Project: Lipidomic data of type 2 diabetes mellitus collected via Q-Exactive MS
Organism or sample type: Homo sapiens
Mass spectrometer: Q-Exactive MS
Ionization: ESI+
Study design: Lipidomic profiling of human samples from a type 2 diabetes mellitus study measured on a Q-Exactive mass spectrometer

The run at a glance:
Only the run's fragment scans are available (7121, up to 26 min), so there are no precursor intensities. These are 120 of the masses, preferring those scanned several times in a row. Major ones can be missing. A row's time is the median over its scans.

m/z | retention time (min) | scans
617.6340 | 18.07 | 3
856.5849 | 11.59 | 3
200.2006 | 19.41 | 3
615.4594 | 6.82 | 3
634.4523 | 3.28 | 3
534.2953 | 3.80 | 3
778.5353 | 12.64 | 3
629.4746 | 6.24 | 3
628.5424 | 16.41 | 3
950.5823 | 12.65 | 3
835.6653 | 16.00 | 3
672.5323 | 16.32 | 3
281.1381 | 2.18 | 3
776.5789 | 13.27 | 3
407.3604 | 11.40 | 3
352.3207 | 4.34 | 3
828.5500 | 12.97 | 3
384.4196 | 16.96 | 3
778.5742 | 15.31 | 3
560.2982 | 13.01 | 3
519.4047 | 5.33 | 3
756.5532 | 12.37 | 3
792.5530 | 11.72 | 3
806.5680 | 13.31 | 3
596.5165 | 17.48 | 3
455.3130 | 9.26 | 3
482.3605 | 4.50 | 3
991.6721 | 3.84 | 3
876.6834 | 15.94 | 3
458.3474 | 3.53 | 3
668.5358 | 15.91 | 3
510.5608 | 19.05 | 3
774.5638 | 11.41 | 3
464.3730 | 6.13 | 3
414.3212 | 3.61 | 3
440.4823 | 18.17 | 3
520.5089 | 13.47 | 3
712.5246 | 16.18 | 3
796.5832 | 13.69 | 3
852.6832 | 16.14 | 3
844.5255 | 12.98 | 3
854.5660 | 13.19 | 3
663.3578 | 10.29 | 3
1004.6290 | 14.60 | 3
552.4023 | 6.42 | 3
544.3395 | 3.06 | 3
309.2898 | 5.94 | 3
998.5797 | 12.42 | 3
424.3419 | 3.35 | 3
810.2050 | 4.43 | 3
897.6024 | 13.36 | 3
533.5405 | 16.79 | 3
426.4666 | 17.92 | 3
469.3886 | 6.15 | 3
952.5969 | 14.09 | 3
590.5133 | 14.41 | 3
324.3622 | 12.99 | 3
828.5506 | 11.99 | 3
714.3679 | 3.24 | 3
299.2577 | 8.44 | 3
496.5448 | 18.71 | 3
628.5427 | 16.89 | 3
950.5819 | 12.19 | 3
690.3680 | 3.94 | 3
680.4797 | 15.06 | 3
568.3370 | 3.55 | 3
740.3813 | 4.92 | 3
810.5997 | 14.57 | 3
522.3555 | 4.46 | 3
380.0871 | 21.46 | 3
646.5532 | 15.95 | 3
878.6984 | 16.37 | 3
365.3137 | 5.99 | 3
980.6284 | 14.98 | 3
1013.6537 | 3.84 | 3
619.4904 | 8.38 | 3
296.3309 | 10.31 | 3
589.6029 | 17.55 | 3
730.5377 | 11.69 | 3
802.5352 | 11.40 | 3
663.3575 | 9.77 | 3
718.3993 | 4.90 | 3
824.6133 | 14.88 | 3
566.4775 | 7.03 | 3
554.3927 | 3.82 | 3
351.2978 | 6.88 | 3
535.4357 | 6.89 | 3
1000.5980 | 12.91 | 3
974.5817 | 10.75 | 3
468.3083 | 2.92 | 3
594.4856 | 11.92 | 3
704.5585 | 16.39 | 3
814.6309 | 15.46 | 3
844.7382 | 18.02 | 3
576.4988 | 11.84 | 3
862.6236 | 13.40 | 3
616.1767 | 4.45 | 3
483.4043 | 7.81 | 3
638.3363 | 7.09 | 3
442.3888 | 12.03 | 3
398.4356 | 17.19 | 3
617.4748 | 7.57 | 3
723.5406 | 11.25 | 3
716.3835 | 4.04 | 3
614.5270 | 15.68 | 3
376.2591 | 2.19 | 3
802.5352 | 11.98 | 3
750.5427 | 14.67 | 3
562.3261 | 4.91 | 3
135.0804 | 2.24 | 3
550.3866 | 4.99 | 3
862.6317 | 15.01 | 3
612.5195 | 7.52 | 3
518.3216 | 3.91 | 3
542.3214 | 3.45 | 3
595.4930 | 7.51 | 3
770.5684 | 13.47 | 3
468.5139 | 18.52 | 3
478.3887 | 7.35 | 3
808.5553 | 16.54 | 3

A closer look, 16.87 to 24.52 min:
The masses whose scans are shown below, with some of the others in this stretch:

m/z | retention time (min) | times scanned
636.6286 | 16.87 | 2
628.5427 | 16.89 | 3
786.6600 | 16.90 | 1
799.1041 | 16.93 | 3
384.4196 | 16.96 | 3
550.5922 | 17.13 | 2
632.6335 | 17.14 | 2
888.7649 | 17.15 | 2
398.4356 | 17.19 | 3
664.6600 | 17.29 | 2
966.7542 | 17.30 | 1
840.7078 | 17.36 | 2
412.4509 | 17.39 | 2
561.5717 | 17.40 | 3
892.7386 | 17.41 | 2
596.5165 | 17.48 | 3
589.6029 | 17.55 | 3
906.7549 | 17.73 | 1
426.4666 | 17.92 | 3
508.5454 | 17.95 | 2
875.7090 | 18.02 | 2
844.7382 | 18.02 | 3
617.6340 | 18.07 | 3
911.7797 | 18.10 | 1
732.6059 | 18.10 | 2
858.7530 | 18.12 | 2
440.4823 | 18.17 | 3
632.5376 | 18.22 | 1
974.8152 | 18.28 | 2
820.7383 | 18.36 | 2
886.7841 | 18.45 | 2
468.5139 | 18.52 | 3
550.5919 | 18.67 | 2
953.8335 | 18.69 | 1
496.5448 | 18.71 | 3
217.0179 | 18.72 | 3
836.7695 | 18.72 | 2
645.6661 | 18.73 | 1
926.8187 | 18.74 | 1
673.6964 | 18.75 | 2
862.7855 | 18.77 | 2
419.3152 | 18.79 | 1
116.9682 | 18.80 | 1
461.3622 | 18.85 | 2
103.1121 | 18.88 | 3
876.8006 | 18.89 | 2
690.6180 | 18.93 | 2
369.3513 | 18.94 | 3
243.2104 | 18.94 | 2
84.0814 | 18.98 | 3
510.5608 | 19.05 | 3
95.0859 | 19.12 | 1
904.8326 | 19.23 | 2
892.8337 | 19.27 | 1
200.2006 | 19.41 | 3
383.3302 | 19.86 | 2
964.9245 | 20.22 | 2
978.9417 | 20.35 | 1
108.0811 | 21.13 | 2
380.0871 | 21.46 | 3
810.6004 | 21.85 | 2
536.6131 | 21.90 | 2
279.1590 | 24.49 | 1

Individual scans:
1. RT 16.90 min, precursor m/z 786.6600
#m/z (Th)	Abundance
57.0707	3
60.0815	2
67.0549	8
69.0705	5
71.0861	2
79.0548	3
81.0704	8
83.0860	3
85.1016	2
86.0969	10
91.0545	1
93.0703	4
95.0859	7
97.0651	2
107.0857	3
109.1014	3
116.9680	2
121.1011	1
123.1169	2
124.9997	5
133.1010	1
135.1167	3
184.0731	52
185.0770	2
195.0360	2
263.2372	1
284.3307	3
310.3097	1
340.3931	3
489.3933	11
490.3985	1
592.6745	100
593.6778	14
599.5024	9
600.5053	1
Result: Small ions: 95.0859 C7H11+, 86.0969 C5H12N+, 81.0704 C6H9+, 67.0549 C5H7+. Formula: undetermined. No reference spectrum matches.

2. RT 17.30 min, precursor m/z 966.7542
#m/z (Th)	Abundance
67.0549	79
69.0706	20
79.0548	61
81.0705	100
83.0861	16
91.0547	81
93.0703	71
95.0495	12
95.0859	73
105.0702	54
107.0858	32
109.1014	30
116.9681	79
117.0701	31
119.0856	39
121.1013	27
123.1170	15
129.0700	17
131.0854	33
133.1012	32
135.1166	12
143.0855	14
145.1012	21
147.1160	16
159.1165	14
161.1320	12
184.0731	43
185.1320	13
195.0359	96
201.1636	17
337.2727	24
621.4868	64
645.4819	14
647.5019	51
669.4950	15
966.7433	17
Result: C63H96O6, [M+NH4]+: TG 60:13 or an isomer (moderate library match). Only the total of carbons and double bonds is known.
Annotated peaks: 67.0549 C5H7+ | 79.0548 C6H7+ | 81.0705 C6H9+ | 83.0861 C6H11+ | 91.0547 C7H7+ | 93.0703 C7H9+ | 95.0859 C7H11+ | 105.0702 C8H9+ | 107.0858 C8H11+ | 109.1014 C8H13+ | 117.0701 C9H9+ | 119.0856 C9H11+ | 121.1013 C9H13+ | 123.1170 C9H15+ | 129.0700 C10H9+ | 131.0854 C10H11+ | 133.1012 C10H13+ | 135.1166 C10H15+ | 143.0855 C11H11+ | 145.1012 C11H13+ | 159.1165 C12H15+ | 161.1320 C12H17+ | 185.1320 C14H17+ | 201.1636 C15H21+

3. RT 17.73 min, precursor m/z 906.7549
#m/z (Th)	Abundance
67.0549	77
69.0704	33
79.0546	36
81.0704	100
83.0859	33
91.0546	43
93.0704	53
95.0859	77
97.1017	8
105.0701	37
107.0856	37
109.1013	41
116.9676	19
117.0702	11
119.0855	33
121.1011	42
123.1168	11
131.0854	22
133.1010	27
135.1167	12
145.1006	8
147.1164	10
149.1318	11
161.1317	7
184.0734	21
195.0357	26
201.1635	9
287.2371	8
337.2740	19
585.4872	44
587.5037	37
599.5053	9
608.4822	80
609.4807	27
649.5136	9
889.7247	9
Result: Ion C58H100NO6+, likely [M+NH4]+ of C58H96O6; structure open.
Annotated peaks: 67.0549 C5H7+ | 69.0704 C5H9+ | 79.0546 C6H7+ | 81.0704 C6H9+ | 83.0859 C6H11+ | 91.0546 C7H7+ | 93.0704 C7H9+ | 95.0859 C7H11+ | 97.1017 C7H13+ | 105.0701 C8H9+ | 107.0856 C8H11+ | 109.1013 C8H13+ | 117.0702 C9H9+ | 119.0855 C9H11+ | 121.1011 C9H13+ | 123.1168 C9H15+ | 131.0854 C10H11+ | 133.1010 C10H13+ | 135.1167 C10H15+ | 147.1164 C11H15+ | 201.1635 C15H21+ | 287.2371 C20H31O+ | 337.2740 C21H37O3+ | 587.5037 C38H67O4+ | 599.5053 C39H67O4+ | 608.4822 C40H64O4+•

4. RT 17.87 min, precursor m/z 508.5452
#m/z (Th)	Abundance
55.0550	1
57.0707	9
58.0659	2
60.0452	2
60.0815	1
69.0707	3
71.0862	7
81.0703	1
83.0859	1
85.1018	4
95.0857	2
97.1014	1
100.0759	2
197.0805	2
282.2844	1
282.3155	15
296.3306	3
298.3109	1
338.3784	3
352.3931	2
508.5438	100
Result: Composition C34H70NO+; not identified further.
Annotated peaks: 55.0550 C4H7+ | 57.0707 C4H9+ | 58.0659 C3H8N+ | 60.0452 C2H6NO+ | 60.0815 C3H10N+ | 69.0707 C5H9+ | 71.0862 C5H11+ | 81.0703 C6H9+ | 83.0859 C6H11+ | 85.1018 C6H13+ | 95.0857 C7H11+ | 100.0759 C5H10NO+ | 282.3155 C19H40N+ | 298.3109 C19H40NO+ | 338.3784 C23H48N+ (loss of C11H22O) | 508.5438 precursor

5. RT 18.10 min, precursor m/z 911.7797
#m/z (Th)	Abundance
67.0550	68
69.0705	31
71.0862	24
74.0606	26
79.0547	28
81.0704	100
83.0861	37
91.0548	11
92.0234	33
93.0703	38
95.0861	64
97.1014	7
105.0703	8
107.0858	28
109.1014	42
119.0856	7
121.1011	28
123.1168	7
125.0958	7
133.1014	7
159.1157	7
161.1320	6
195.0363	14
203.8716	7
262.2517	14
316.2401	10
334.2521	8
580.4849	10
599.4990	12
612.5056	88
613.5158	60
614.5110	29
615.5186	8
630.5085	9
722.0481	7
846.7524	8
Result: Composition C57H103N2O6+; not identified further. Another ion of the same compound would help confirm this.
Annotated peaks: 67.0550 C5H7+ | 69.0705 C5H9+ | 71.0862 C5H11+ | 74.0606 C3H8NO+ | 79.0547 C6H7+ | 81.0704 C6H9+ | 83.0861 C6H11+ | 91.0548 C7H7+ | 93.0703 C7H9+ | 95.0861 C7H11+ | 97.1014 C7H13+ | 105.0703 C8H9+ | 107.0858 C8H11+ | 109.1014 C8H13+ | 119.0856 C9H11+ | 121.1011 C9H13+ | 123.1168 C9H15+ | 125.0958 C8H13O+ | 133.1014 C10H13+ | 161.1320 C12H17+ | 316.2401 C21H32O2+• | 580.4849 C39H64O3+• | 613.5158 C35H69N2O6+

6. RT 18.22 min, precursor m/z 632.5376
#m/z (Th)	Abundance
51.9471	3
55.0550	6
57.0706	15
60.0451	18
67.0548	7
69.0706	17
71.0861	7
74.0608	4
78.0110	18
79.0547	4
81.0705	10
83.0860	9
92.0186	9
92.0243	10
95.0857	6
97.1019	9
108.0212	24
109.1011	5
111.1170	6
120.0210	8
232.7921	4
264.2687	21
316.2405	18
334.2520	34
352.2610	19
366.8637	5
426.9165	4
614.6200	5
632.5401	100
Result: Small ions: 111.1170 C8H15+, 109.1011 C8H13+, 97.1019 C7H13+, 95.0857 C7H11+, 92.0243 C4H2N3+, 83.0860 C6H11+, 81.0705 C6H9+, 79.0547 C6H7+, 74.0608 C3H8NO+, 71.0861 C5H11+, 67.0548 C5H7+. Candidate ion formulas, none certain: C36H75NO5P+, score 0.17. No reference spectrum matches.

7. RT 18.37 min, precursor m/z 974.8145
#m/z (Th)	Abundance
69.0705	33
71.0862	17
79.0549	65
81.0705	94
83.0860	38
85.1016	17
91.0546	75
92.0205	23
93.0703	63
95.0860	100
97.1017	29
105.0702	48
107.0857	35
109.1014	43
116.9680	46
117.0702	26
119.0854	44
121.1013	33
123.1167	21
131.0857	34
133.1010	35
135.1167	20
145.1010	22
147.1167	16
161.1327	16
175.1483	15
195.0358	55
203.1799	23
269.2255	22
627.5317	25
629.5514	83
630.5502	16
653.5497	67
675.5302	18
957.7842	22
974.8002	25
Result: Tentative composition C63H108NO6+.
Annotated peaks: 69.0705 C5H9+ | 71.0862 C5H11+ | 79.0549 C6H7+ | 81.0705 C6H9+ | 83.0860 C6H11+ | 85.1016 C6H13+ | 91.0546 C7H7+ | 93.0703 C7H9+ | 95.0860 C7H11+ | 97.1017 C7H13+ | 105.0702 C8H9+ | 107.0857 C8H11+ | 109.1014 C8H13+ | 117.0702 C9H9+ | 119.0854 C9H11+ | 121.1013 C9H13+ | 123.1167 C9H15+ | 131.0857 C10H11+ | 133.1010 C10H13+ | 135.1167 C10H15+ | 145.1010 C11H13+ | 147.1167 C11H15+ | 161.1327 C12H17+ | 175.1483 C13H19+ | 203.1799 C15H23+ | 629.5514 C41H73O4+

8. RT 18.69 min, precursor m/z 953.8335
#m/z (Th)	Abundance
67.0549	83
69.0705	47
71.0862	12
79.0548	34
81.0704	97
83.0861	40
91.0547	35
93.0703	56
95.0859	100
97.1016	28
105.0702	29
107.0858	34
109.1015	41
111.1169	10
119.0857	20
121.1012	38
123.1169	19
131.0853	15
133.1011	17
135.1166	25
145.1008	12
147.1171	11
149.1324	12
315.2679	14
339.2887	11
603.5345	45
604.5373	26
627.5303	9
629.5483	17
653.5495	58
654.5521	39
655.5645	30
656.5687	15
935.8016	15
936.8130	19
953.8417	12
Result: Tentative composition C61H110NO6+.

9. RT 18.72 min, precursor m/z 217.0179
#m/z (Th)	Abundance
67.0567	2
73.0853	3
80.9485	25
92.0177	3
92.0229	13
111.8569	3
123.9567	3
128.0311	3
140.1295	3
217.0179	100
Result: Reads as inorganic or metal-containing ion. This scan alone may not settle the call.

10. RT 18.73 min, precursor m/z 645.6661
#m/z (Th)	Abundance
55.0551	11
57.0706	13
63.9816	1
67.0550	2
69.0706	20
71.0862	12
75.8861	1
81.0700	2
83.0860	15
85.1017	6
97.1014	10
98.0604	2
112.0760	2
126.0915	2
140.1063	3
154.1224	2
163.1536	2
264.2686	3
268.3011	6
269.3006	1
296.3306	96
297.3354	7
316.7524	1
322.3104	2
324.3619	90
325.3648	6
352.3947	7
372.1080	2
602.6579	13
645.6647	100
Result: Small ions: 97.1014 C7H13+, 85.1017 C6H13+, 83.0860 C6H11+, 71.0862 C5H11+, 69.0706 C5H9+. Formula: undetermined. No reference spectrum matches.

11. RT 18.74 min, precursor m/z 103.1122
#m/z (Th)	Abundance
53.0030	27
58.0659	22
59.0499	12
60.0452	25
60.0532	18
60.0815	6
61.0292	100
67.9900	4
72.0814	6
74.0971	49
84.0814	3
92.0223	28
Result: Small ions: 74.0971 C4H12N+, 72.0814 C4H10N+. Formula: undetermined. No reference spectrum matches.

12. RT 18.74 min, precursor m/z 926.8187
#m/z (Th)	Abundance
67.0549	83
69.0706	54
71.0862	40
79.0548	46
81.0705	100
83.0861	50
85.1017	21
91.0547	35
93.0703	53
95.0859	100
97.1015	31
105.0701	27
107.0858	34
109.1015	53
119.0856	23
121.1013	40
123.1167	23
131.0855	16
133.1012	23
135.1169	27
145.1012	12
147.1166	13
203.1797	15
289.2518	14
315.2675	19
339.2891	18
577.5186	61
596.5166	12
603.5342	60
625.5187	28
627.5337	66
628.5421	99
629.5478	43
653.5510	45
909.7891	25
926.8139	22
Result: Composition C59H108NO6+; not identified further.
Annotated peaks: 67.0549 C5H7+ | 69.0706 C5H9+ | 71.0862 C5H11+ | 79.0548 C6H7+ | 81.0705 C6H9+ | 83.0861 C6H11+ | 85.1017 C6H13+ | 91.0547 C7H7+ | 93.0703 C7H9+ | 95.0859 C7H11+ | 97.1015 C7H13+ | 105.0701 C8H9+ | 107.0858 C8H11+ | 109.1015 C8H13+ | 119.0856 C9H11+ | 121.1013 C9H13+ | 123.1167 C9H15+ | 131.0855 C10H11+ | 133.1012 C10H13+ | 135.1169 C10H15+ | 145.1012 C11H13+ | 147.1166 C11H15+ | 203.1797 C15H23+ | 596.5166 C40H68O3+• | 653.5510 C43H73O4+ | 926.8139 precursor

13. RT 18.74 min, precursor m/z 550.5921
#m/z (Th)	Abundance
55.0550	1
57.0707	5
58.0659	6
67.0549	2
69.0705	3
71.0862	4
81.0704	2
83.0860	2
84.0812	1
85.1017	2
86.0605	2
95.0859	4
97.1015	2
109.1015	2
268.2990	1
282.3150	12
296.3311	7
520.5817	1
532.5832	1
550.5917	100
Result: Composition C37H76NO+; not identified further.
Annotated peaks: 55.0550 C4H7+ | 57.0707 C4H9+ | 58.0659 C3H8N+ | 67.0549 C5H7+ | 69.0705 C5H9+ | 71.0862 C5H11+ | 81.0704 C6H9+ | 83.0860 C6H11+ | 84.0812 C5H10N+ | 85.1017 C6H13+ | 86.0605 C4H8NO+ | 95.0859 C7H11+ | 97.1015 C7H13+ | 109.1015 C8H13+ | 296.3311 C20H42N+ | 520.5817 C36H74N+ (loss of CH2O) | 532.5832 C37H74N+ (loss of H2O) | 550.5917 precursor

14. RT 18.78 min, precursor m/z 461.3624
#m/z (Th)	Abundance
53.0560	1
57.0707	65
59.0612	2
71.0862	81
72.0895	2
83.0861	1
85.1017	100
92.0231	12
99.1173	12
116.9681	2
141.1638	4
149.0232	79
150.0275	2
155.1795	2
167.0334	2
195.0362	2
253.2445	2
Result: [M+H]+ of C29H48O4; a weak lead is CC(C)CCCCCCCCOC(=O)c1ccccc1C(=O)OCCCCCCCC(C)C or something close to it. Class: Benzene and substituted derivatives.
Annotated peaks: 57.0707 C4H9+ | 71.0862 C5H11+ | 85.1017 C6H13+ | 99.1173 C7H15+ | 149.0232 C8H5O3+
Candidates for C29H48O4 [M+H]+, with the chance of each: CC(C)CCCCCCCCOC(=O)c1ccccc1C(=O)OCCCCCCCC(C)C (16%) | 1-O-decyl 2-O-undecyl benzene-1,2-dicarboxylate, CCCCCCCCCCCOC(=O)c1ccccc1C(=O)OCCCCCCCCCC (8%) | CC(C)CCCCCCCCCCOC(=O)c1ccccc1C(=O)OCCCCCC(C)C (5%) | 1-O-decyl 2-O-(9-methyldecyl) benzene-1,2-dicarboxylate, CCCCCCCCCCOC(=O)c1ccccc1C(=O)OCCCCCCCCC(C)C (4%) | 2-O-(8-methylnonyl) 1-O-undecyl benzene-1,2-dicarboxylate, CCCCCCCCCCCOC(=O)c1ccccc1C(=O)OCCCCCCCC(C)C (3%) | not listed (64%)

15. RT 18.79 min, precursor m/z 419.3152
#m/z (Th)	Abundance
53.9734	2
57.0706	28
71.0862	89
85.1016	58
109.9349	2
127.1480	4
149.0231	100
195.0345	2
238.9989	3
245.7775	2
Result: Ion C26H43O4+, likely [M+H]+ of C26H42O4; structure open.
Annotated peaks: 57.0706 C4H9+ | 71.0862 C5H11+ | 85.1016 C6H13+ | 127.1480 C9H19+ | 149.0231 C8H5O3+

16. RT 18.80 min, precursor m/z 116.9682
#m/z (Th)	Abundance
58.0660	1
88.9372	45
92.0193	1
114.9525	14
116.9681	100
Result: Reads as inorganic or metal-containing ion.

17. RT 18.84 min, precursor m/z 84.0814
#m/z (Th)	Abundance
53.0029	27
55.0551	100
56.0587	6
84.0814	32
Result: Tentative composition C5H10N+.
Annotated peaks: 55.0551 C4H7+ (loss of CH3N) | 84.0814 precursor

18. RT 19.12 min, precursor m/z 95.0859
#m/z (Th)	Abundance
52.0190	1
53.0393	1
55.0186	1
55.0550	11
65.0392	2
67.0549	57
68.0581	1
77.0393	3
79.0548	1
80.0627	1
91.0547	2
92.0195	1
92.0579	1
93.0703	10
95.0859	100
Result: Composition C7H11+; not identified further.
Annotated peaks: 55.0550 C4H7+ (loss of C3H4) | 67.0549 C5H7+ (loss of C2H4) | 95.0859 precursor
Candidates for C7H12O [M+H-H2O]+, with the chance of each: 2E,4Z-Heptadien-1-ol, CCC=CC=CCO (13%) | not listed (87%)

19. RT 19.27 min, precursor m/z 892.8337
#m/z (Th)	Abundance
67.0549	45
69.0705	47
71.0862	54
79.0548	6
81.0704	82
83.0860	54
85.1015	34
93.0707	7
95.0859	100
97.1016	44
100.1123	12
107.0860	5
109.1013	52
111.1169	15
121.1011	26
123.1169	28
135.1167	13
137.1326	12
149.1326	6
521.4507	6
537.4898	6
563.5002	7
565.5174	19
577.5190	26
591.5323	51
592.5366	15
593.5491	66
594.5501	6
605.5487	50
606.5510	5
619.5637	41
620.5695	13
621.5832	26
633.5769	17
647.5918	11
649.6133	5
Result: Ion C56H110NO6+, likely [M+NH4]+ of C56H106O6; structure open. Class: Glycerolipids.
Annotated peaks: 67.0549 C5H7+ | 69.0705 C5H9+ | 71.0862 C5H11+ | 79.0548 C6H7+ | 81.0704 C6H9+ | 83.0860 C6H11+ | 85.1015 C6H13+ | 93.0707 C7H9+ | 95.0859 C7H11+ | 97.1016 C7H13+ | 107.0860 C8H11+ | 109.1013 C8H13+ | 111.1169 C8H15+ | 121.1011 C9H13+ | 123.1169 C9H15+ | 135.1167 C10H15+ | 137.1326 C10H17+ | 149.1326 C11H17+ | 537.4898 C34H65O4+ | 577.5190 C37H69O4+ | 621.5832 C40H77O4+ | 649.6133 C42H81O4+

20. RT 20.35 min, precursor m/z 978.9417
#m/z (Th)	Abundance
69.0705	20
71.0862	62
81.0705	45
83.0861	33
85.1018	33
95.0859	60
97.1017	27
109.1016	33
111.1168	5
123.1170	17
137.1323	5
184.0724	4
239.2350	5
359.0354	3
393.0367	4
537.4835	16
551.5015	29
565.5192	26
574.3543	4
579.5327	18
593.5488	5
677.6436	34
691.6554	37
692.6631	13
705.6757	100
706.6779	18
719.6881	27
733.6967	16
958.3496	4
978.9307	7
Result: Tentative composition C62H124NO6+.
Annotated peaks: 69.0705 C5H9+ | 71.0862 C5H11+ | 81.0705 C6H9+ | 83.0861 C6H11+ | 85.1018 C6H13+ | 95.0859 C7H11+ | 97.1017 C7H13+ | 109.1016 C8H13+ | 111.1168 C8H15+ | 123.1170 C9H15+ | 137.1323 C10H17+ | 565.5192 C36H69O4+ | 705.6757 C46H89O4+

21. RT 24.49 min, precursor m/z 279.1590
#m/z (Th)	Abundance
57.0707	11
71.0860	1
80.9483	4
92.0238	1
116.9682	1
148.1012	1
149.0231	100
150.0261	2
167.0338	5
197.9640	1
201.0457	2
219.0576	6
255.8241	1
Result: [M+H]+ of C16H22O4; a weak lead is MEHP, CCCCC(CC)COC(=O)c1ccccc1C(=O)O or something close to it. Class: Benzene and substituted derivatives.
Annotated peaks: 57.0707 C4H9+ | 149.0231 C8H5O3+ (loss of C8H18O) | 167.0338 C8H7O4+ (loss of C8H16)
Candidates for C16H22O4 [M+H]+, with the chance of each: MEHP, CCCCC(CC)COC(=O)c1ccccc1C(=O)O (33%) | Octyl hydrogen phthalate, CCCCCCCCOC(=O)c1ccccc1C(=O)O (4%) | not listed (63%)

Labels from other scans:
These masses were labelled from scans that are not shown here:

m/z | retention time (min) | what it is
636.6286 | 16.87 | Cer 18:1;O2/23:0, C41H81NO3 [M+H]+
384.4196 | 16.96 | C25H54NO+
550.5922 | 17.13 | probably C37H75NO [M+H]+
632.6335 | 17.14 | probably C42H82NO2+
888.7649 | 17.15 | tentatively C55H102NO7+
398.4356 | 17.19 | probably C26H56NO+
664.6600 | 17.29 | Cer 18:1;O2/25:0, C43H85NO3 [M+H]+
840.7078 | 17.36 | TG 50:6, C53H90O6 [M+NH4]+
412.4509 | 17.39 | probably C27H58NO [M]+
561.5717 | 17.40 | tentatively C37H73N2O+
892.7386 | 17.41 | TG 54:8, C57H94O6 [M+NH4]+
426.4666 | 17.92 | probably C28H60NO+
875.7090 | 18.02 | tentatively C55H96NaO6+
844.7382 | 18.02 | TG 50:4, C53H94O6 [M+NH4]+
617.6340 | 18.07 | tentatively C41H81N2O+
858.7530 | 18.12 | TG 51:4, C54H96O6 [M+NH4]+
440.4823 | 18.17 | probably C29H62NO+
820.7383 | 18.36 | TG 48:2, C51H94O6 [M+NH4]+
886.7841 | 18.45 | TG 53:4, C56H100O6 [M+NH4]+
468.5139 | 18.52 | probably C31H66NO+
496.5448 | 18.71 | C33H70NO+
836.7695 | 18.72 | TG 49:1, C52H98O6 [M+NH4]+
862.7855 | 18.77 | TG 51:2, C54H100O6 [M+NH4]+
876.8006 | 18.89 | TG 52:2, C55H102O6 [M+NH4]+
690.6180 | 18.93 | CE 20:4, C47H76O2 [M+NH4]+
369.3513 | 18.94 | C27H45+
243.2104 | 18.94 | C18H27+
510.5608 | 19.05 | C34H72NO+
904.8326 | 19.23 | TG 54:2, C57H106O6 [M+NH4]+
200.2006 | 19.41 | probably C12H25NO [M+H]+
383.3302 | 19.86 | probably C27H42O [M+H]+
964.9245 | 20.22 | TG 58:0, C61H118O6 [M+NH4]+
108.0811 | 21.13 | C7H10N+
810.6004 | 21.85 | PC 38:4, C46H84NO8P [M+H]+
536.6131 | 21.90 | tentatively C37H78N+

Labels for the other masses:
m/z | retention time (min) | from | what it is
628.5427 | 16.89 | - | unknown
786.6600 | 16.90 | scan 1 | unknown
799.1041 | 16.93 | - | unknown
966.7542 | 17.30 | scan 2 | tentatively TG 60:13 or an isomer, C63H96O6 [M+NH4]+
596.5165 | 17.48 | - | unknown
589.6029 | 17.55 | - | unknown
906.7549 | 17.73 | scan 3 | probably C58H96O6 [M+NH4]+
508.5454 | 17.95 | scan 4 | C34H70NO+
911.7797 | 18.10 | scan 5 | probably C57H103N2O6+
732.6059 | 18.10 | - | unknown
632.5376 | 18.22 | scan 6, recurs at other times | unknown (perhaps background, or a peak's tail)
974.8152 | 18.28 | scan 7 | tentatively C63H108NO6+
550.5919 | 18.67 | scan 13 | C37H76NO+
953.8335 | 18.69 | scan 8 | perhaps an isotope peak of C61H110NO6+
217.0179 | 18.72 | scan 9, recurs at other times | probably an inorganic or metal-containing ion (perhaps background, or a peak's tail)
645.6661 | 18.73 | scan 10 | unknown
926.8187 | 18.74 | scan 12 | C59H108NO6+
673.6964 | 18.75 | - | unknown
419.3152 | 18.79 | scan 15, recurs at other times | probably C26H42O4 [M+H]+ (perhaps background, or a peak's tail)
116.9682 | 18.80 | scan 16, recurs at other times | probably an inorganic or metal-containing ion (perhaps background, or a peak's tail)
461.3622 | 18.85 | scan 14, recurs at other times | tentatively CC(C)CCCCCCCCOC(=O)c1ccccc1C(=O)OCCCCCCCC(C)C or an isomer, C29H48O4 [M+H]+, usually a lab contaminant (perhaps background, or a peak's tail)
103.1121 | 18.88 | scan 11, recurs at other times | unknown (perhaps background, or a peak's tail)
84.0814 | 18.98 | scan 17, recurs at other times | tentatively C5H10N+ (perhaps background, or a peak's tail)
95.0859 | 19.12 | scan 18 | C7H11+
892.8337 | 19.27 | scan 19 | probably C56H106O6 [M+NH4]+
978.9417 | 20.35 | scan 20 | tentatively C62H124NO6+
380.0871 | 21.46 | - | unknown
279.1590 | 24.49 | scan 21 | tentatively MEHP or an isomer, C16H22O4 [M+H]+, usually a lab contaminant